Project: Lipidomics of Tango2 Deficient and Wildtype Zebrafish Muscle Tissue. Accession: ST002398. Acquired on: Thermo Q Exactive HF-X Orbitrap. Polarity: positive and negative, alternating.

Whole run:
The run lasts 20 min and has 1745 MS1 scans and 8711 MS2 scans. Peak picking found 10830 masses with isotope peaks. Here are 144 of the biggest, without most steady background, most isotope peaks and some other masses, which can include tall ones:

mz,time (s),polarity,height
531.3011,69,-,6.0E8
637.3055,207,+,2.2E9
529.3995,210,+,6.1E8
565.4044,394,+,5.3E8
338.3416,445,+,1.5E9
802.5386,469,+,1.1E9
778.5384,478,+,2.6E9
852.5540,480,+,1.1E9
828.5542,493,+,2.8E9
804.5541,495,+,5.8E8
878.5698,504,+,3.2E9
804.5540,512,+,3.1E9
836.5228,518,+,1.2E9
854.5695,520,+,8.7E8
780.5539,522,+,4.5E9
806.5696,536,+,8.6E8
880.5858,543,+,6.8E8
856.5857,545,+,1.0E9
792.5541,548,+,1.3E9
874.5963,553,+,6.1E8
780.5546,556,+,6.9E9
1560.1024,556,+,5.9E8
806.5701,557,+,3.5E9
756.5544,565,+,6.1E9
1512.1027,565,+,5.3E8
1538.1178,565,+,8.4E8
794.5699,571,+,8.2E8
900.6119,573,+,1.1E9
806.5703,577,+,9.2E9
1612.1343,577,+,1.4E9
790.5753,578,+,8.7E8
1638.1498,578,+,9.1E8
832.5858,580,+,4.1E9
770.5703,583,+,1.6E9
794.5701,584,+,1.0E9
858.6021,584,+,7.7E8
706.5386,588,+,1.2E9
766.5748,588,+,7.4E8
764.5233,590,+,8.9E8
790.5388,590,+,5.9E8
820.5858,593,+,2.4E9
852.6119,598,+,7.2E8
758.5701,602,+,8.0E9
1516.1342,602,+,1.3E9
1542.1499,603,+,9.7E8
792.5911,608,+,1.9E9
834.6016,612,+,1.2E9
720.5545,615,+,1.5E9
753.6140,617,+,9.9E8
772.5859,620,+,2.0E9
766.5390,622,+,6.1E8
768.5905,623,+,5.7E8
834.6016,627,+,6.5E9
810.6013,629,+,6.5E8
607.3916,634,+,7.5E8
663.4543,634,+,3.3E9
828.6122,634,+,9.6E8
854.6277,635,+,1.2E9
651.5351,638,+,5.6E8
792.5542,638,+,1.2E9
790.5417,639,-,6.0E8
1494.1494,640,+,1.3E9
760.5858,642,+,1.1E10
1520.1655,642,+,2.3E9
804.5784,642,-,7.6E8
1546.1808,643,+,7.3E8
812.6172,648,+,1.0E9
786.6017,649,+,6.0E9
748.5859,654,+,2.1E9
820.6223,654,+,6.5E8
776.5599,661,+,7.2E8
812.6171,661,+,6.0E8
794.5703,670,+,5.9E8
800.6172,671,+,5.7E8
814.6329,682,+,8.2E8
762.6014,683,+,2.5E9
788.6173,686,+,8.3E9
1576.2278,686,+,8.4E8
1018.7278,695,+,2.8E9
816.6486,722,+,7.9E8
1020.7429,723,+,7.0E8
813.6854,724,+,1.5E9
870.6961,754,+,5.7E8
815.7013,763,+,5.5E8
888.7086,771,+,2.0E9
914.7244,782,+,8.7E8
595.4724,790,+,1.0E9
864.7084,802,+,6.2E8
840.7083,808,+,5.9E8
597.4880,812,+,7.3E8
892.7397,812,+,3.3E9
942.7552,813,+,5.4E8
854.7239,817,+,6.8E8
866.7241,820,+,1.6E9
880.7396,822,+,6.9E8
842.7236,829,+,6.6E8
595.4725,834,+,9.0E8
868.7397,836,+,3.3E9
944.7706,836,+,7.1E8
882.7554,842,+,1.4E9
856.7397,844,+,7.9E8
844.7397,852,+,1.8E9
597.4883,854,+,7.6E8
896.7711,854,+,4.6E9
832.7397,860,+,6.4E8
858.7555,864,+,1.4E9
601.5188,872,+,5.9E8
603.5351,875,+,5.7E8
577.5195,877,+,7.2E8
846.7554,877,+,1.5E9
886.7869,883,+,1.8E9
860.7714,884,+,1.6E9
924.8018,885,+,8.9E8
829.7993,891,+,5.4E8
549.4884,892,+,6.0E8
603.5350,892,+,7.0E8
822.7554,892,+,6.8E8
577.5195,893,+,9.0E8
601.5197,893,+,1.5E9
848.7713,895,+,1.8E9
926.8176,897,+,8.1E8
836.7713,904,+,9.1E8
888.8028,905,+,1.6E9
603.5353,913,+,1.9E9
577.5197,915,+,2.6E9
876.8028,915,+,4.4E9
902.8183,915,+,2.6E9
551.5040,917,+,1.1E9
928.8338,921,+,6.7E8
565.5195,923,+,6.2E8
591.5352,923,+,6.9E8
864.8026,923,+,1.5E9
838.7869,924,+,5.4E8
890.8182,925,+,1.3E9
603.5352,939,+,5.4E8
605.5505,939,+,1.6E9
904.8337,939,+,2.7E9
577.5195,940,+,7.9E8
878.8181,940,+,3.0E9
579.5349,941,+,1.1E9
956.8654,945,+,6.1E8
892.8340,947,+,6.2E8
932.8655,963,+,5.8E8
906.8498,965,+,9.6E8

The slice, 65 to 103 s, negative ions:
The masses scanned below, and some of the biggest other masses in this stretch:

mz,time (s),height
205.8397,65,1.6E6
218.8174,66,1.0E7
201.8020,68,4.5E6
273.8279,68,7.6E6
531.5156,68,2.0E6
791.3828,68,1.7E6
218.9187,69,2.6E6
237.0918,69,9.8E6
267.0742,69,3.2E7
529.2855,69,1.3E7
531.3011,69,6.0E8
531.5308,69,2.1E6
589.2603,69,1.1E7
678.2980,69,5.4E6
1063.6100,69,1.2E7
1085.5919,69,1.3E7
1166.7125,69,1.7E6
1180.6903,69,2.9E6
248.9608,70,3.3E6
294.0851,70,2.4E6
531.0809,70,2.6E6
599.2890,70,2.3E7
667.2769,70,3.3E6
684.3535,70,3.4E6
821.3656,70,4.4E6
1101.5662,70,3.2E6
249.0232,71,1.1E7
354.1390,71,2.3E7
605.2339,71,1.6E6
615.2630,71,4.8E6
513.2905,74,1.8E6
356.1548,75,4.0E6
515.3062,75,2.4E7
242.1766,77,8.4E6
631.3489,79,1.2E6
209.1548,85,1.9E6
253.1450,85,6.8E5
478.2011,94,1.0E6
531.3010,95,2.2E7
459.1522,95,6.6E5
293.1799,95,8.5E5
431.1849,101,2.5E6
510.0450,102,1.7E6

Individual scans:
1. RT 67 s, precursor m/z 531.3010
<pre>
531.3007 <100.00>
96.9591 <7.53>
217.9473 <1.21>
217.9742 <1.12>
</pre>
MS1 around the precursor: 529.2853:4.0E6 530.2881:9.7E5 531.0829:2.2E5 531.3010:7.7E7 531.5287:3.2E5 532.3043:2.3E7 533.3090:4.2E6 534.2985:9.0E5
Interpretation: Best ion formula, uncertain: C27H47O8S-.

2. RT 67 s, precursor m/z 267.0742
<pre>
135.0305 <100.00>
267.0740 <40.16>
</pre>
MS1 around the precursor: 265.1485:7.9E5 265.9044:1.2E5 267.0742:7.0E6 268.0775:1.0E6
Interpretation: Ion C10H11N4O5-, likely [M-H]- of C10H12N4O5; structure open. This scan alone may not settle the call. (p = 0.72).
Chance of each structure for C10H12N4O5 [M-H]-: Inosine, O=c1nc[nH]c2c1ncn2C1OC(CO)C(O)C1O: 0.29; Allopurinol riboside, OCC1OC(n2ncc3c(O)ncnc32)C(O)C1O: 0.08; something else: 0.63
Fragment ions: 267.0740 C10H11N4O5- (precursor); 135.0305 C4H7O5- loss of C6H4N4

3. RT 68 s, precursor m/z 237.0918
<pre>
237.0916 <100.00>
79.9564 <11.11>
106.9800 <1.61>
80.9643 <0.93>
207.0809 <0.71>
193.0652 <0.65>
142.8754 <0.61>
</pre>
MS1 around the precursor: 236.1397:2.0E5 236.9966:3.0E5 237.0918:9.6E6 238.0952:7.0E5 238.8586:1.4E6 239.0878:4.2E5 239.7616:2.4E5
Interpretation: Ion formula C8H17N2O4S-; adduct and structure open. This scan alone may not settle the call.

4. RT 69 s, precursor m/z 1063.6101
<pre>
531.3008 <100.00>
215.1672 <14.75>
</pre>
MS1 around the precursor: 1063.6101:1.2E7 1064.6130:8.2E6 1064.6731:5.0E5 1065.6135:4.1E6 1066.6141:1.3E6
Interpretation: Comes out with scan 1, and the two masses fit one molecule, C27H48O8S, as [M-H]- there and [2M-H]- here. The ion is then C54H95O16S2-.

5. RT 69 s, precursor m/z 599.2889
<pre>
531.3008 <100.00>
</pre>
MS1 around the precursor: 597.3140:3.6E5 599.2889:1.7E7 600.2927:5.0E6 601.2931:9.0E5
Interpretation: Comes out with scan 1, and the two masses fit one molecule, C27H48O8S, as [M-H]- there and [M-H+HCOONa]- here. Tentatively 5b-Cyprinol sulfate, CC(CCCC(CO)COS(=O)(=O)O)C1CCC2C3C(O)CC4CC(O)CCC4(C)C3CC(O)C12C or a related isomer (C27H48O8S, [M-H+HCOONa]-). This ion alone may not settle the call. (p = 0.62)

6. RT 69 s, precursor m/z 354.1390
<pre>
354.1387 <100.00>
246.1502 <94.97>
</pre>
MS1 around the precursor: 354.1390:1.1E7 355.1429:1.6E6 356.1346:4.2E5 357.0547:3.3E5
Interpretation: Candidate ion formulas, none certain: C17H24NO5S-, score 0.16; C19H21N3O2P-, score 0.08. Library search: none.

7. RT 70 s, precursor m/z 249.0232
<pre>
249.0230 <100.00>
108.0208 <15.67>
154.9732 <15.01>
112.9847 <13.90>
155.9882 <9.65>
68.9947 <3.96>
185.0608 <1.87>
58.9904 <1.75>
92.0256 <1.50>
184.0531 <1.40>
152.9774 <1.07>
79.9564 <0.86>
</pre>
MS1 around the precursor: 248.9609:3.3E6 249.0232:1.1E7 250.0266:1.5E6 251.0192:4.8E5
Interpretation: Small ions: 108.0208 C4H2N3O-, 92.0256 C4H2N3-. Formula: undetermined. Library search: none.

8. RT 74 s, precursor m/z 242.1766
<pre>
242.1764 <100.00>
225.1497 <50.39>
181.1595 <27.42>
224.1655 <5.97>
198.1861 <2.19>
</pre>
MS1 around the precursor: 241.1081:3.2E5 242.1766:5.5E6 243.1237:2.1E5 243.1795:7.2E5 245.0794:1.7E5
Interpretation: Best ion formula, uncertain: C13H24NO3-. The call may need more than this one scan. (p = 0.53).
Fragment ions: 242.1764 C13H24NO3- (precursor); 225.1497 C13H21O3- loss of NH3

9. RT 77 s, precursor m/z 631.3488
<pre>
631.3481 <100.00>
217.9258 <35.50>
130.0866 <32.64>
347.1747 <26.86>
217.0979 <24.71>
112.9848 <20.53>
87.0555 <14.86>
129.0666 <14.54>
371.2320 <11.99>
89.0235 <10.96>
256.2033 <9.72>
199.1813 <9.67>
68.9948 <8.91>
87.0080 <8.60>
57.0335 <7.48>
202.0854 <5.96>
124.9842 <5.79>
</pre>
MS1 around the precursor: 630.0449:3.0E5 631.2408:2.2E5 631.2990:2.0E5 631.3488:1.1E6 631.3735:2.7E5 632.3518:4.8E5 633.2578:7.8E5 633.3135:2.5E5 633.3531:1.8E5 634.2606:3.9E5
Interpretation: Best ion formula, uncertain: C31H47N6O8-. (p = 0.66).
Fragment ions: 631.3481 C31H47N6O8- (precursor); 371.2320 C17H31N4O5-; 347.1747 C17H23N4O4-; 256.2033 C13H26N3O2-; 217.0979 C10H11N5O-•; 129.0666 C5H9N2O2-

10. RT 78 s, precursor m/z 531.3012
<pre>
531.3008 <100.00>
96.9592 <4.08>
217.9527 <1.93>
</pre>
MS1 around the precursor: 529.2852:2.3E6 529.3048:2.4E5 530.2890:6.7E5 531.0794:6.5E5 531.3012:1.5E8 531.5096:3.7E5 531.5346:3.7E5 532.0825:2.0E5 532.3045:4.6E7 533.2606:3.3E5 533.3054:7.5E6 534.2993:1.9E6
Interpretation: Appears at about the same time as scan 5, and the two masses fit one molecule, C27H48O8S, as [M-H+HCOONa]- there and [M-H]- here. That would make the ion C27H47O8S-.

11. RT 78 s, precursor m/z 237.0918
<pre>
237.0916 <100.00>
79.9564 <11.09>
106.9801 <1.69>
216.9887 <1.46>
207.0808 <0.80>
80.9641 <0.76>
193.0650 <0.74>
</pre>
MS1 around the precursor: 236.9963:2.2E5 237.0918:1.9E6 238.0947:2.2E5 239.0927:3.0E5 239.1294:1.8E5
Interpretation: Ion formula C8H17N2O4S-; adduct and structure open. This scan alone may not settle the call.

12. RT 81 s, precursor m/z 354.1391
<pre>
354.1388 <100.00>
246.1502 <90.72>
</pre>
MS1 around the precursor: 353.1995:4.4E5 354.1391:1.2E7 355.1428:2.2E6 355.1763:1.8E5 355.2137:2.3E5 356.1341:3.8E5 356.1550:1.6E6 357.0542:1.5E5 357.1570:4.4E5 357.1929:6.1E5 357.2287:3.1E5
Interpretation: Candidate ion formulas, none certain: C17H24NO5S-, score 0.56. The first would be C17H25NO5S as [M-H]-. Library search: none.

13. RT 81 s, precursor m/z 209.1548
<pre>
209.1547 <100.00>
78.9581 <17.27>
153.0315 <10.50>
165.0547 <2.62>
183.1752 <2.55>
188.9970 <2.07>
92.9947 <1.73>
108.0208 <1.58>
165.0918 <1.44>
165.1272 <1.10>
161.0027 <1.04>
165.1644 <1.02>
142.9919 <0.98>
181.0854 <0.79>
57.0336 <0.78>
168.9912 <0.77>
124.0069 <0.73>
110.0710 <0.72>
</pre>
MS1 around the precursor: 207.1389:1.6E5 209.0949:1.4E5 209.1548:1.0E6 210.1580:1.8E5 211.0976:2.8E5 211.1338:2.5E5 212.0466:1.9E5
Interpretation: Best ion formula, uncertain: C13H21O2-. This ion alone may not settle the call.

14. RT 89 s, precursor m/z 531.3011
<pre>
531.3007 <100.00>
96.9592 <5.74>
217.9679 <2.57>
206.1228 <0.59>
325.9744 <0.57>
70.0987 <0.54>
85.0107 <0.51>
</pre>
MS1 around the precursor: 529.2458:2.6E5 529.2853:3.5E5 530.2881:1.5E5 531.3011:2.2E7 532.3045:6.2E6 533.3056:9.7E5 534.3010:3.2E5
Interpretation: Best ion formula, uncertain: C27H47O8S-.

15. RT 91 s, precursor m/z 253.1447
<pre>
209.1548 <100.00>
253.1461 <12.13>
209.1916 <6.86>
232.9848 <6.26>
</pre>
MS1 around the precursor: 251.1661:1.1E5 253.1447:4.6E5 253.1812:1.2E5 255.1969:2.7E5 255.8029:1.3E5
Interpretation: Tentatively C=C1C(=O)OC(CCCCCCCC)C1C(=O)O (C14H22O4, [M-H]-). (p = 0.66).
Chance of each structure for C14H22O4 [M-H]-: C=C1C(=O)OC(CCCCCCCC)C1C(=O)O: 0.66; 4-octyl-3,3a,4,6a-tetrahydrofuro[2,3-c]furan-2,6-dione, CCCCCCCCC1OC(=O)C2OC(=O)CC12: 0.03; something else: 0.31
Fragment ions: 253.1461 C14H21O4- (precursor); 209.1548 C13H21O2- loss of CO2

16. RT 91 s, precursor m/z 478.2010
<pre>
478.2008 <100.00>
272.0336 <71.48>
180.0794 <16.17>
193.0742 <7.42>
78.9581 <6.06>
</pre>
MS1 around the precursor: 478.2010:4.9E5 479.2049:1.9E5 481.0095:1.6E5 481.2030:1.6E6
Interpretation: Best ion formula, uncertain: C24H33NO7P-. (p = 0.50).
Fragment ions: 478.2008 C24H33NO7P- (precursor); 272.0336 C10H11NO6P-; 180.0794 C6H15NO3P-

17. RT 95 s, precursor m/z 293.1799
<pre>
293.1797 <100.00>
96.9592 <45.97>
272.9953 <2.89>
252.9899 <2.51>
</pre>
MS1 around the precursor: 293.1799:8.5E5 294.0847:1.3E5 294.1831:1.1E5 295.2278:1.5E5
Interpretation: Ion C14H29O4S-, likely [M-H]- of C14H30O4S; structure open.

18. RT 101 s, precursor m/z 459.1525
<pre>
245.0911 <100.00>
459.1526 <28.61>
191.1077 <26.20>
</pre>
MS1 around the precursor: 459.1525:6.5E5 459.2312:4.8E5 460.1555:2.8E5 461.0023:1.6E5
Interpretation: Candidate ion formulas, none certain: C21H23N4O8-, score 0.40. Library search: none.

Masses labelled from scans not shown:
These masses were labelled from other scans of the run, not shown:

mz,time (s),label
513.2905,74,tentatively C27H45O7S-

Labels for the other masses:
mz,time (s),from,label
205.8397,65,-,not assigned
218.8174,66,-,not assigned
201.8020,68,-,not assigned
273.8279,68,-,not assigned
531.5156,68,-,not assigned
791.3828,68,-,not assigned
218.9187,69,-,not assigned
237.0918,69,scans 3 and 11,probably C8H17N2O4S-
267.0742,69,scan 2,probably C10H12N4O5 [M-H]-
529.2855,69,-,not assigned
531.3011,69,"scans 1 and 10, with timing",probably [M-H]- of the molecule that gives 599.2890 (tentatively 5b-Cyprinol sulfate or an isomer)
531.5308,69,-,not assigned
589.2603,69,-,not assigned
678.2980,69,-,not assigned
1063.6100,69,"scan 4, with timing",probably [2M-H]- of the molecule that gives 599.2890 (tentatively 5b-Cyprinol sulfate or an isomer)
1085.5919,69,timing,probably [2M+Na-2H]- of the molecule that gives 599.2890 (tentatively 5b-Cyprinol sulfate or an isomer)
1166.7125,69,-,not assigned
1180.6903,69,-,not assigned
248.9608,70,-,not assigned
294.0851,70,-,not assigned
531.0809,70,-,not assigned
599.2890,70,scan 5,"tentatively 5b-Cyprinol sulfate or an isomer, C27H48O8S [M-H+HCOONa]-"
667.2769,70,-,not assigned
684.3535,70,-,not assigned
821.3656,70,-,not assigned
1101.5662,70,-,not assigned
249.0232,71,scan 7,not assigned
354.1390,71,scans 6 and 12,not assigned
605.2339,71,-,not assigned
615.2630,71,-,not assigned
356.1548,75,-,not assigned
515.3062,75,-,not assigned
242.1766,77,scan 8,tentatively C13H24NO3-
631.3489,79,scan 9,tentatively C31H47N6O8-
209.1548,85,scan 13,tentatively C13H21O2-
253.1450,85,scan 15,"tentatively C=C1C(=O)OC(CCCCCCCC)C1C(=O)O, C14H22O4 [M-H]-"
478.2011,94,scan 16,tentatively C24H33NO7P-
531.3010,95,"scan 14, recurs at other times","tentatively C27H47O8S- (perhaps background, or a peak's tail)"
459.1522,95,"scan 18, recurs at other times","not assigned (perhaps background, or a peak's tail)"
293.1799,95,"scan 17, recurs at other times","probably C14H30O4S [M-H]- (perhaps background, or a peak's tail)"
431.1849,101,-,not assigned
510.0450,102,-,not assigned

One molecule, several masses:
- At 70 s, 4 masses probably come from one molecule, tentatively 5b-Cyprinol sulfate or an isomer (C27H48O8S): 599.2890 [M-H+HCOONa]-, 531.3011 [M-H]-, 1063.6100 [2M-H]- and 1085.5919 [2M+Na-2H]-.